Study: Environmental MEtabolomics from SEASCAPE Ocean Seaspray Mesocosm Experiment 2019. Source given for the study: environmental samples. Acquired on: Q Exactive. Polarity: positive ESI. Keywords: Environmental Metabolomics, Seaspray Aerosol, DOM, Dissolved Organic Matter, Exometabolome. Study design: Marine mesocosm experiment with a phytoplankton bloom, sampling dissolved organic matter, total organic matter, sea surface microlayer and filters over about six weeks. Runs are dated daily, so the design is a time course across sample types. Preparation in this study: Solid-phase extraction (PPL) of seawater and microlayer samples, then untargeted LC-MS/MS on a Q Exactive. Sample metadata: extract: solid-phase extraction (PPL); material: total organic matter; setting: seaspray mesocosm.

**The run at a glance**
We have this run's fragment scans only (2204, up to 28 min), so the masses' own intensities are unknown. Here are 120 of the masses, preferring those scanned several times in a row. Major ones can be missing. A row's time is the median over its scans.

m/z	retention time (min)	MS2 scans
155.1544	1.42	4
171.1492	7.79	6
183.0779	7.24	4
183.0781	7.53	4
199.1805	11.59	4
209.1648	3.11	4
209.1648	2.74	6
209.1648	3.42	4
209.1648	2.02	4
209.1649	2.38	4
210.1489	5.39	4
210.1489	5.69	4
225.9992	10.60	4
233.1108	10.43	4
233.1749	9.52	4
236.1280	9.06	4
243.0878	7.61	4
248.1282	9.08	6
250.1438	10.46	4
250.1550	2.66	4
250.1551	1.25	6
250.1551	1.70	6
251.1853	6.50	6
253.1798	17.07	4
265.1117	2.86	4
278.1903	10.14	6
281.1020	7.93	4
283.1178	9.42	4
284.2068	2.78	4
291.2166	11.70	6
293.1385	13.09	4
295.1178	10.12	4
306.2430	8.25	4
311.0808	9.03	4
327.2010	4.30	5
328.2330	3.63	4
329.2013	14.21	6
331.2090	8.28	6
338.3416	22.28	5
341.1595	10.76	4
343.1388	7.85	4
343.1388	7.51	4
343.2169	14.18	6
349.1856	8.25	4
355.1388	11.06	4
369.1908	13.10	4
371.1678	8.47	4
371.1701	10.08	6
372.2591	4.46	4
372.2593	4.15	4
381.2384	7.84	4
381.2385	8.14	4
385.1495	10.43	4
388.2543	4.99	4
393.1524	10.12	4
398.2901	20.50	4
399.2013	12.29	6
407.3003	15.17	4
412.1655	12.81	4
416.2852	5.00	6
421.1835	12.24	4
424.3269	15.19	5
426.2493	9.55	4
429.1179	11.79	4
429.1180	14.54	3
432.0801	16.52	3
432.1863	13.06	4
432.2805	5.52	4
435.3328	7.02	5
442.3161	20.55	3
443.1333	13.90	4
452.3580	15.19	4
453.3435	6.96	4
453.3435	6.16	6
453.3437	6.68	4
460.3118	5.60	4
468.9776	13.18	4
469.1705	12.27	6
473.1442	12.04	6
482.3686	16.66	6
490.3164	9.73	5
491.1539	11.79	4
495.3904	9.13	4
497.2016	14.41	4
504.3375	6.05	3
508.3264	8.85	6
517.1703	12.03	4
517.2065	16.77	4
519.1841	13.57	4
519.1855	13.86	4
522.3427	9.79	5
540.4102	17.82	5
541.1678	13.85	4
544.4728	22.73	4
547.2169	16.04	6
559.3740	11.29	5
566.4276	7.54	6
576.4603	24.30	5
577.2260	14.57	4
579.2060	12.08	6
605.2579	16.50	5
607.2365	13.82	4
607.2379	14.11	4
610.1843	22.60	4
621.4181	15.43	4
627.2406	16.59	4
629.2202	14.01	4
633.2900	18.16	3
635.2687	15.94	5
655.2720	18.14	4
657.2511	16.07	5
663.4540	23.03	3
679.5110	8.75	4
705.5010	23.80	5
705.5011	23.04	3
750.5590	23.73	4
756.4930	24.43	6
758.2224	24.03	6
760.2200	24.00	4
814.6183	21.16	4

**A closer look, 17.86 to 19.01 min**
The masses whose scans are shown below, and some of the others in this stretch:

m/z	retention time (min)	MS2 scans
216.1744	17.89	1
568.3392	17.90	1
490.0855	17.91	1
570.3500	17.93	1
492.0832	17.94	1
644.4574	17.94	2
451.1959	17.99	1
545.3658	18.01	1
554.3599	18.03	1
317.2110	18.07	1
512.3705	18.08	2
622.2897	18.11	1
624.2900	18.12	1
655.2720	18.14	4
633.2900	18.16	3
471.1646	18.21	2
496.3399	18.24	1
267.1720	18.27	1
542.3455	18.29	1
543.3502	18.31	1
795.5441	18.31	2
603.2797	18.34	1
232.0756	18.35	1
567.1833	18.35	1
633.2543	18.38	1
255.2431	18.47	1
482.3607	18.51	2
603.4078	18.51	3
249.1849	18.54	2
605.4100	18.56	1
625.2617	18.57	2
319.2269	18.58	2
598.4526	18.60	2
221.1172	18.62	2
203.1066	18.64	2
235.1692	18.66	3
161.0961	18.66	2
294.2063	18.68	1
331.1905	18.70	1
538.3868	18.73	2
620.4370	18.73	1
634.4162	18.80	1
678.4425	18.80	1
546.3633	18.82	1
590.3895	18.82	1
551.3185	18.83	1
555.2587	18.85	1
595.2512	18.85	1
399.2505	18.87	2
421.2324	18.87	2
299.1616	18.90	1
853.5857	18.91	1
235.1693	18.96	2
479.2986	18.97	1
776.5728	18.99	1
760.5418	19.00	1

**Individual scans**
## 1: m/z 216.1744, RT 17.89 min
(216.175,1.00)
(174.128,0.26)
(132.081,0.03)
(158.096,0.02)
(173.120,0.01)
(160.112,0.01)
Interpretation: Composition C15H22N+; not identified further.
Peak formulas, by exact mass:
  132.081 C9H10N+ loss of C6H12
  158.096 C11H12N+ loss of C4H10
  174.128 C12H16N+ loss of C3H6
  216.175 C15H22N+ precursor

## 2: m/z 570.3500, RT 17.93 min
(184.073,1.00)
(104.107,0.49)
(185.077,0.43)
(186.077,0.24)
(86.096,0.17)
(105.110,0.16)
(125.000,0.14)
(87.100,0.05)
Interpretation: Small ions: 104.107 C5H14NO+, 86.096 C5H12N+. Commonly read as 104.107 (choline), though other structures fit. No confident formula. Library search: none.

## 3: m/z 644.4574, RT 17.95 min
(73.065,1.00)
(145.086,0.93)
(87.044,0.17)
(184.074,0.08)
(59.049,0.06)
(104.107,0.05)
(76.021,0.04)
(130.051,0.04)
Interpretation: Ion C31H66NO12+, likely [M+NH4]+ of C31H62O12; structure open.
Peak formulas, by exact mass:
  59.049 C3H7O+
  73.065 C4H9O+
  87.044 C4H7O2+
  145.086 C7H13O3+

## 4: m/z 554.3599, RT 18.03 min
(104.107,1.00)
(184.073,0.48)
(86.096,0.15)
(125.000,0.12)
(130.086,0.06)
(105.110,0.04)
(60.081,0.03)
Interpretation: Ion formula probably C30H53NO6P+. Class: Glycerophospholipids.
Peak formulas, by exact mass:
  86.096 C5H12N+
  104.107 C5H14NO+
  125.000 C2H6O4P+
  130.086 C6H12NO2+
  184.073 C5H15NO4P+

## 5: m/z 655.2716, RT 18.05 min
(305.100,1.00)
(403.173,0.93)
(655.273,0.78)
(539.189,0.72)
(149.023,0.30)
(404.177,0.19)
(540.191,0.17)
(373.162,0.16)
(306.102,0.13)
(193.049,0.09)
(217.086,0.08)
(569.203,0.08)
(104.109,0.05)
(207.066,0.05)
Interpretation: Ion C33H44NaO12+, likely [M+Na]+ of C33H44O12; structure open.
Peak formulas, by exact mass:
  149.023 C8H5O3+
  193.049 C10H9O4+
  207.066 C11H11O4+
  217.086 C13H13O3+
  305.100 C14H18NaO6+
  373.162 C19H26NaO6+
  403.173 C20H28NaO7+
  539.189 C27H32NaO10+
  655.273 C33H44NaO12+ precursor

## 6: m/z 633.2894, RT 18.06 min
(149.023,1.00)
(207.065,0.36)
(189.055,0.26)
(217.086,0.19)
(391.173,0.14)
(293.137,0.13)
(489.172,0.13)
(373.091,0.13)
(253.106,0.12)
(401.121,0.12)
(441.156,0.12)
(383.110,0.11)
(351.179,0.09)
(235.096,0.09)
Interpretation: Appears at about the same time as scan 5, and together they fit one molecule, C33H44O12, as [M+Na]+ there and [M+H]+ here. That would make the ion C33H45O12+.
Peak formulas, by exact mass:
  149.023 C8H5O3+
  189.055 C11H9O3+
  207.065 C11H11O4+
  217.086 C13H13O3+
  235.096 C13H15O4+
  351.179 C19H27O6+
  373.091 C19H17O8+
  441.156 C24H25O8+

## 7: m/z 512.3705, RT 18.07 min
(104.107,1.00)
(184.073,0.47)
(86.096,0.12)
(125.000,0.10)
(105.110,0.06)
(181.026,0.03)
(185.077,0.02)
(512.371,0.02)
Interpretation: Composition C25H55NO7P+; not identified further. Class: Glycerophospholipids.
Peak formulas, by exact mass:
  86.096 C5H12N+
  104.107 C5H14NO+
  125.000 C2H6O4P+
  184.073 C5H15NO4P+
  512.371 C25H55NO7P+ precursor

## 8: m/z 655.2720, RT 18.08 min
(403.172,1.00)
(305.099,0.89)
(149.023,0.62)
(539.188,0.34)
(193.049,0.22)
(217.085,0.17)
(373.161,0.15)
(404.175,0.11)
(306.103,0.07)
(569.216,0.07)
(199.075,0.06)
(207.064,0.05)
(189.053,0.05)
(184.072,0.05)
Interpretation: Ion C33H44NaO12+, likely [M+Na]+ of C33H44O12; structure open.
Peak formulas, by exact mass:
  149.023 C8H5O3+
  193.049 C10H9O4+
  199.075 C13H11O2+
  217.085 C13H13O3+
  305.099 C14H18NaO6+
  373.161 C19H26NaO6+
  403.172 C20H28NaO7+
  539.188 C27H32NaO10+

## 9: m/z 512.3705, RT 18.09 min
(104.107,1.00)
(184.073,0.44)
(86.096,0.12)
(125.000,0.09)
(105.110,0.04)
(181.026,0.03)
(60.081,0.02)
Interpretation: Composition C25H55NO7P+; not identified further. Class: Glycerophospholipids.
Peak formulas, by exact mass:
  86.096 C5H12N+
  104.107 C5H14NO+
  125.000 C2H6O4P+
  184.073 C5H15NO4P+

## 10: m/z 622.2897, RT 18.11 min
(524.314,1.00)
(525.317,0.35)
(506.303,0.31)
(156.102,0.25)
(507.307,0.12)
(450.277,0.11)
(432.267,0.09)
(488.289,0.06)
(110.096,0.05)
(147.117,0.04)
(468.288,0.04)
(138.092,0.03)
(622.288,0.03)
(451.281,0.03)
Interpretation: Precursor loses H3PO4 to 524.314. Small ions: 156.102 C8H14NO2+. Ranked ion formulas (unconfirmed): C33H46NNaO7P+ 0.15. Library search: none.

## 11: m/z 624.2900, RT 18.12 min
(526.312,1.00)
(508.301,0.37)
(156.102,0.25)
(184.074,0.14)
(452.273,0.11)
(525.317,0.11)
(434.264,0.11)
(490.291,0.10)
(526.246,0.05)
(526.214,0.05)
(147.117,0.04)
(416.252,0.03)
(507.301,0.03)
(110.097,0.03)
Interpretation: Precursor loses H3PO4 to 526.312. Small ions: 156.102 C8H14NO2+. No confident formula. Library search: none.

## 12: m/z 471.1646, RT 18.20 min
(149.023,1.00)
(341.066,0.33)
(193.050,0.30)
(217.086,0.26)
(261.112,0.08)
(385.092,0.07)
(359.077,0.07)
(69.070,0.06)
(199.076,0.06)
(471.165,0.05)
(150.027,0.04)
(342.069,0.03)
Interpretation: Ion formula probably C25H27O9+. Possibly formed in the source.
Peak formulas, by exact mass:
  69.070 C5H9+
  149.023 C8H5O3+
  193.050 C10H9O4+
  199.076 C13H11O2+
  217.086 C13H13O3+
  261.112 C15H17O4+
  341.066 C18H13O7+
  359.077 C18H15O8+
  385.092 C20H17O8+ loss of C5H10O
  471.165 C25H27O9+ precursor

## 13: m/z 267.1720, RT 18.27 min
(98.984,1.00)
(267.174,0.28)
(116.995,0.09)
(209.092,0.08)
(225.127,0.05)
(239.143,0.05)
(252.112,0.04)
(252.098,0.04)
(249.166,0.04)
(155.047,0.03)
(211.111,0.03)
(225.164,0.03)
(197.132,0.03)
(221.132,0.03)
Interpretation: [M+H]+ of C12H27O4P, probably Tributyl phosphate, CCCCOP(=O)(OCCCC)OCCCC. Class: Organic phosphoric acids and derivatives. A better scan would help confirm this.
Candidates for C12H27O4P [M+H]+, with the chance of each:
  Tributyl phosphate, CCCCOP(=O)(OCCCC)OCCCC (0.76)
  Triisobutyl phosphate, CC(C)COP(=O)(OCC(C)C)OCC(C)C (0.03)
  none of these (0.21)
Peak formulas, by exact mass:
  98.984 H4O4P+
  267.174 C12H28O4P+ precursor

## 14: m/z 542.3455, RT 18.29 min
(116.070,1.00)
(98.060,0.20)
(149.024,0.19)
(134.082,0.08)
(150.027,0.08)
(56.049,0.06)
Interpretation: Small ions: 116.070 C5H10NO2+, 98.060 C5H8NO+, 56.049 C3H6N+. No confident formula. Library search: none.

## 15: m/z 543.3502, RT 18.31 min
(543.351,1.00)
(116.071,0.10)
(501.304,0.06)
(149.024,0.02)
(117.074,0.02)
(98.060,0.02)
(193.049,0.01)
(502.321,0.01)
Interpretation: Composition C27H52NaO9+; not identified further. This ion alone may not settle the call.

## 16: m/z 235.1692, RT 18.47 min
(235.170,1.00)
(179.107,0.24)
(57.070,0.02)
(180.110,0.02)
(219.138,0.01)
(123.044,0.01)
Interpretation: [M+H]+ of C15H22O2: 3,5-Ditert-butyl-4-hydroxybenzaldehyde, CC(C)(C)c1cc(C=O)cc(C(C)(C)C)c1O.
Candidates for C15H22O2 [M+H]+, with the chance of each:
  3,5-Ditert-butyl-4-hydroxybenzaldehyde, CC(C)(C)c1cc(C=O)cc(C(C)(C)C)c1O (0.91)
  3,5-Di-tert-butylsalicylaldehyde, CC(C)(C)c1cc(C=O)c(O)c(C(C)(C)C)c1 (0.05)
  none of these (0.04)
Peak formulas, by exact mass:
  57.070 C4H9+ (piece *C(C)(C)C)
  179.107 C11H15O2+ (piece *c1cc(C=O)cc(C(C)(C)C)c1O)
  235.170 C15H23O2+ precursor

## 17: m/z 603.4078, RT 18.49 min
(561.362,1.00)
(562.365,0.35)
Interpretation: Composition C30H60NaO10+; not identified further. Class: Organooxygen compounds. This ion alone may not settle the call.
Peak formulas, by exact mass:
  561.362 C27H54NaO10+ loss of C3H6

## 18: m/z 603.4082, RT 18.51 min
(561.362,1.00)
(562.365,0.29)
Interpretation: Composition C30H60NaO10+; not identified further. Class: Organooxygen compounds. This ion alone may not settle the call.
Peak formulas, by exact mass:
  561.362 C27H54NaO10+ loss of C3H6

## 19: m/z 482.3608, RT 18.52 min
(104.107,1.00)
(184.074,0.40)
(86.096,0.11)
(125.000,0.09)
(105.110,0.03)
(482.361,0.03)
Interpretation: C24H52NO6P, seen as [M+H]+: LPC O-16:0. Branching and the place of the chain on the backbone are not determined. Belongs to ether lysophosphatidylcholine.
Peak formulas, by exact mass:
  86.096 C5H12N+
  104.107 C5H14NO+
  125.000 C2H6O4P+
  184.074 C5H15NO4P+
  482.361 C24H53NO6P+ precursor

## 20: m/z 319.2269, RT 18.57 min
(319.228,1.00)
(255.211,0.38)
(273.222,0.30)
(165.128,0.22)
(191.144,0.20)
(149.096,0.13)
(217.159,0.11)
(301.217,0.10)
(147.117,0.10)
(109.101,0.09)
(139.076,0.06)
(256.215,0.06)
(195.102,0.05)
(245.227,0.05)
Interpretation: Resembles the [M+H-H2O]+ spectrum of 7-hydroxy-1,4a-dimethyl-9-oxo-7-propan-2-yl-2,3,4,4b,5,6,10,10a-octahydrophenanthrene-1-carboxylic acid (CC(C)C1(O)C=C2C(=O)CC3C(C)(C(=O)O)CCCC3(C)C2CC1, m/z 317.2111); the precursor differs by +H2. That gives C20H31O3+. Reads as two more hydrogens (a reduced form). The link is tentative.
Peak formulas, by exact mass:
  109.101 C8H13+
  139.076 C8H11O2+
  147.117 C11H15+
  149.096 C10H13O+
  165.128 C11H17O+
  191.144 C13H19O+
  217.159 C15H21O+
  245.227 C18H29+ loss of C2H2O3
  255.211 C19H27+ loss of CH2O2 + H2O
  273.222 C19H29O+ loss of CH2O2
  301.217 C20H29O2+ loss of H2O
  319.228 C20H31O3+ precursor

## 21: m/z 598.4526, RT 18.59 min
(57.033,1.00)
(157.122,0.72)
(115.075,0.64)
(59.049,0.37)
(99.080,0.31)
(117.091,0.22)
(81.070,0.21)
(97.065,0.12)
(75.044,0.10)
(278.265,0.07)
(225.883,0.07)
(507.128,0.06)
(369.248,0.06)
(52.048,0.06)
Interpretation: Ion C30H64NO10+, likely [M+NH4]+ of C30H60O10; structure open.
Candidates for C30H60O10 [M+NH4]+, with the chance of each:
  C=CCOCC(C)OCC(C)OCC(C)OCC(C)OCC(C)OCC(C)OCC(C)OCC(C)OCC(C)O (in silico) (0.18)
  C=CCOC(C)COC(C)COC(C)COC(C)COC(C)COC(C)COC(C)COC(C)COC(C)CO (in silico) (0.05)
  none of these (0.77)
Peak formulas, by exact mass:
  57.033 C3H5O+
  59.049 C3H7O+
  75.044 C3H7O2+
  81.070 C6H9+
  97.065 C6H9O+
  99.080 C6H11O+
  115.075 C6H11O2+
  117.091 C6H13O2+
  157.122 C9H17O2+
  369.248 C17H37O8+

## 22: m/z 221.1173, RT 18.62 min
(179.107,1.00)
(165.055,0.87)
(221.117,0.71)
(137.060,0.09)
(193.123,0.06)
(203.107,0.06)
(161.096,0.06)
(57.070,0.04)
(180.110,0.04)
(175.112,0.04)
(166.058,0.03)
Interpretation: Composition C13H17O3+; not identified further.
Peak formulas, by exact mass:
  137.060 C8H9O2+ loss of C5H8O
  161.096 C11H13O+ loss of C2H4O2
  165.055 C9H9O3+ loss of C4H8
  179.107 C11H15O2+ loss of C2H2O
  193.123 C12H17O2+ loss of CO
  203.107 C13H15O2+ loss of H2O
  221.117 C13H17O3+ precursor

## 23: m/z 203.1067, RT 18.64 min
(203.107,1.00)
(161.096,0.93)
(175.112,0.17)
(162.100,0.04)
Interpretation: Composition C13H15O2+; not identified further.
Peak formulas, by exact mass:
  161.096 C11H13O+ loss of C2H2O
  175.112 C12H15O+ loss of CO
  203.107 C13H15O2+ precursor

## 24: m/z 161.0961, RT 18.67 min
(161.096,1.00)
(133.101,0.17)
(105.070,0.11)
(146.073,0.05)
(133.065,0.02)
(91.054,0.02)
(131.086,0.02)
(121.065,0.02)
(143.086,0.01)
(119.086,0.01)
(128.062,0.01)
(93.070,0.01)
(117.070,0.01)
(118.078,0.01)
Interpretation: Composition C11H13O+; not identified further.
Peak formulas, by exact mass:
  91.054 C7H7+ loss of C4H6O
  93.070 C7H9+ loss of C4H4O
  105.070 C8H9+ loss of C3H4O
  117.070 C9H9+ loss of C2H4O
  119.086 C9H11+ loss of C2H2O
  121.065 C8H9O+ loss of C3H4
  131.086 C10H11+ loss of CH2O
  133.065 C9H9O+ loss of C2H4
  133.101 C10H13+ loss of CO
  143.086 C11H11+ loss of H2O
  146.073 C10H10O+•
  161.096 C11H13O+ precursor

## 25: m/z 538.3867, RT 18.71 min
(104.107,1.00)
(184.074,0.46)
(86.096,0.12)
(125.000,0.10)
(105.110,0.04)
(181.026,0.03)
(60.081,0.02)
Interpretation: Level 3: LPC 19:0 | C27H56NO7P | [M+H]+. Branching and the place of the chain on the backbone are not determined.
Peak formulas, by exact mass:
  86.096 C5H12N+
  104.107 C5H14NO+
  125.000 C2H6O4P+
  184.074 C5H15NO4P+

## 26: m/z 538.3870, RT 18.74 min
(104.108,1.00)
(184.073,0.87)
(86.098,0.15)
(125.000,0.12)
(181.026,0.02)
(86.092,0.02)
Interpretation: lysophosphatidylcholine; LPC 19:0; C27H56NO7P; [M+H]+. Branching and the place of the chain on the backbone are not determined.
Peak formulas, by exact mass:
  125.000 C2H6O4P+
  184.073 C5H15NO4P+

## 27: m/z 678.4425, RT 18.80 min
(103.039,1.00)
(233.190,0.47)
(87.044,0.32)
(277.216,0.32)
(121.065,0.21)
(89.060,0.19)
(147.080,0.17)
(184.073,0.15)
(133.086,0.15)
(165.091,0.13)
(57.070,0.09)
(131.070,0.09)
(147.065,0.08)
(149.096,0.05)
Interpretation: Ion C34H64NO12+, likely [M+NH4]+ of C34H60O12; structure open.
Candidates for C34H60O12 [M+NH4]+, with the chance of each:
  CC(C)(C)CC(C)(C)c1ccc(OCCOCCOCCOCCOCCOCCOCCOCCOCCOCC(=O)O)cc1 (in silico) (0.13)
  CCCCCCCCc1ccc(OCCOCCOCCOCCOCCOCCOCCOCCOCCOCC(=O)O)cc1 (0.09)
  none of these (0.78)
Peak formulas, by exact mass:
  57.070 C4H9+
  87.044 C4H7O2+
  89.060 C4H9O2+
  103.039 C4H7O3+
  121.065 C8H9O+
  131.070 C6H11O3+
  133.086 C6H13O3+
  147.065 C6H11O4+
  147.080 C10H11O+
  149.096 C10H13O+
  165.091 C10H13O2+
  233.190 C16H25O+
  277.216 C18H29O2+

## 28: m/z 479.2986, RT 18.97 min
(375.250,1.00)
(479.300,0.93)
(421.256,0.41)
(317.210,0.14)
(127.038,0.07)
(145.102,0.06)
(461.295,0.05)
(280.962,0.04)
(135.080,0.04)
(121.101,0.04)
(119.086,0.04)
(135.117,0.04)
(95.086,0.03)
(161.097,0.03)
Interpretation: Ion C25H44NaO7+, likely [M+Na]+ of C25H44O7; structure open.
Peak formulas, by exact mass:
  375.250 C21H36NaO4+
  421.256 C22H38NaO6+ loss of C3H6O
  479.300 C25H44NaO7+ precursor

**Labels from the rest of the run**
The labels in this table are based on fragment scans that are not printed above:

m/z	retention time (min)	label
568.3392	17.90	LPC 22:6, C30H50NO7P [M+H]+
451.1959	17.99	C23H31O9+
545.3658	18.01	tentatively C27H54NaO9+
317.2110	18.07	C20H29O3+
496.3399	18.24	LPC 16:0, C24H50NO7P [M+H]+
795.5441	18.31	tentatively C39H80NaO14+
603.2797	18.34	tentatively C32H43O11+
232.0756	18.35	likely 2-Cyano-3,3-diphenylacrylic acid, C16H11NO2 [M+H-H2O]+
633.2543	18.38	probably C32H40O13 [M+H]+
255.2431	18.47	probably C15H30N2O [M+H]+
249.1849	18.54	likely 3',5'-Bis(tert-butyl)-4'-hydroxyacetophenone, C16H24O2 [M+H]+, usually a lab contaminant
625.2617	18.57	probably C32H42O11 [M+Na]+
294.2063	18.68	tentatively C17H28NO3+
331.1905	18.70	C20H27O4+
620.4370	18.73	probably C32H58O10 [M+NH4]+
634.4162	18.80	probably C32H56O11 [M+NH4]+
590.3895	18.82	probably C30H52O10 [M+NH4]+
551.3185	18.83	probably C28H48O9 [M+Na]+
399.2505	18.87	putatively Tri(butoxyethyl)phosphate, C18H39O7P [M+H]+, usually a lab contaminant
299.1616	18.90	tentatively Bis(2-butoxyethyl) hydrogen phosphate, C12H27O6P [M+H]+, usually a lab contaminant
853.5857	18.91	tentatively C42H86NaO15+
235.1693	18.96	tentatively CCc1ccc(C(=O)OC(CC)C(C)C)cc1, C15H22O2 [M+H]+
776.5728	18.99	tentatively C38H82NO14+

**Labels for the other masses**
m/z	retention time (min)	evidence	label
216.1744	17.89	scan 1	C15H22N+
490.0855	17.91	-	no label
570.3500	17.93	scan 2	no label
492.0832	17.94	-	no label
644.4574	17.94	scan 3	probably C31H62O12 [M+NH4]+
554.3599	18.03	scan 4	tentatively C30H53NO6P+
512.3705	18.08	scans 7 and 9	C25H55NO7P+
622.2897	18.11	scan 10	no label
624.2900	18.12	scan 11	no label
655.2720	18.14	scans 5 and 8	probably C33H44O12 [M+Na]+
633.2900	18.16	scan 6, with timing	probably [M+H]+ of the molecule that gives 655.2720 (C33H44O12)
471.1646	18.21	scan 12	tentatively C25H27O9+
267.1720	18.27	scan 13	likely Tributyl phosphate, C12H27O4P [M+H]+, usually a lab contaminant
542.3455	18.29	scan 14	no label
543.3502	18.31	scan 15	probably C27H52NaO9+
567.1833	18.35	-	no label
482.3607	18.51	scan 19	putatively LPC O-16:0, C24H52NO6P [M+H]+
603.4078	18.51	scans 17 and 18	probably C30H60NaO10+
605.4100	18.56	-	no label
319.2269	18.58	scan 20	C20H31O3+
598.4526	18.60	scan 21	probably C30H60O10 [M+NH4]+
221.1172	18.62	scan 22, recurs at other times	C13H17O3+ (perhaps background, or a peak's tail)
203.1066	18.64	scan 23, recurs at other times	C13H15O2+ (perhaps background, or a peak's tail)
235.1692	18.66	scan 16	3,5-Ditert-butyl-4-hydroxybenzaldehyde, C15H22O2 [M+H]+, usually a lab contaminant
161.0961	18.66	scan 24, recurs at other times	C11H13O+ (perhaps background, or a peak's tail)
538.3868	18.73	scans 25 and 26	LPC 19:0, C27H56NO7P [M+H]+
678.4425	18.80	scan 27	probably C34H60O12 [M+NH4]+
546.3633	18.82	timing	probably [M+NH4]+ of the molecule that gives 551.3185 (C28H48O9)
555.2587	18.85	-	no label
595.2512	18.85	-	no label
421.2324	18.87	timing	probably [M+Na]+ of the molecule that gives 399.2505 (putatively Tri(butoxyethyl)phosphate), usually a lab contaminant
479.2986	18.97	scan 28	probably C25H44O7 [M+Na]+
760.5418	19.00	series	likely a PEG-type polymer or detergent, in a series 44.026 Da apart in neutral mass

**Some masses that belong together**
- At 18.14 min, 2 masses probably come from one molecule, C33H44O12: 655.2720 [M+Na]+ and 633.2900 [M+H]+.
- At 18.83 min, 2 masses probably come from one molecule, C28H48O9: 551.3185 [M+Na]+ and 546.3633 [M+NH4]+.
- At 18.87 min, 2 masses probably come from one molecule, putatively Tri(butoxyethyl)phosphate (C18H39O7P), usually a lab contaminant: 399.2505 [M+H]+ and 421.2324 [M+Na]+.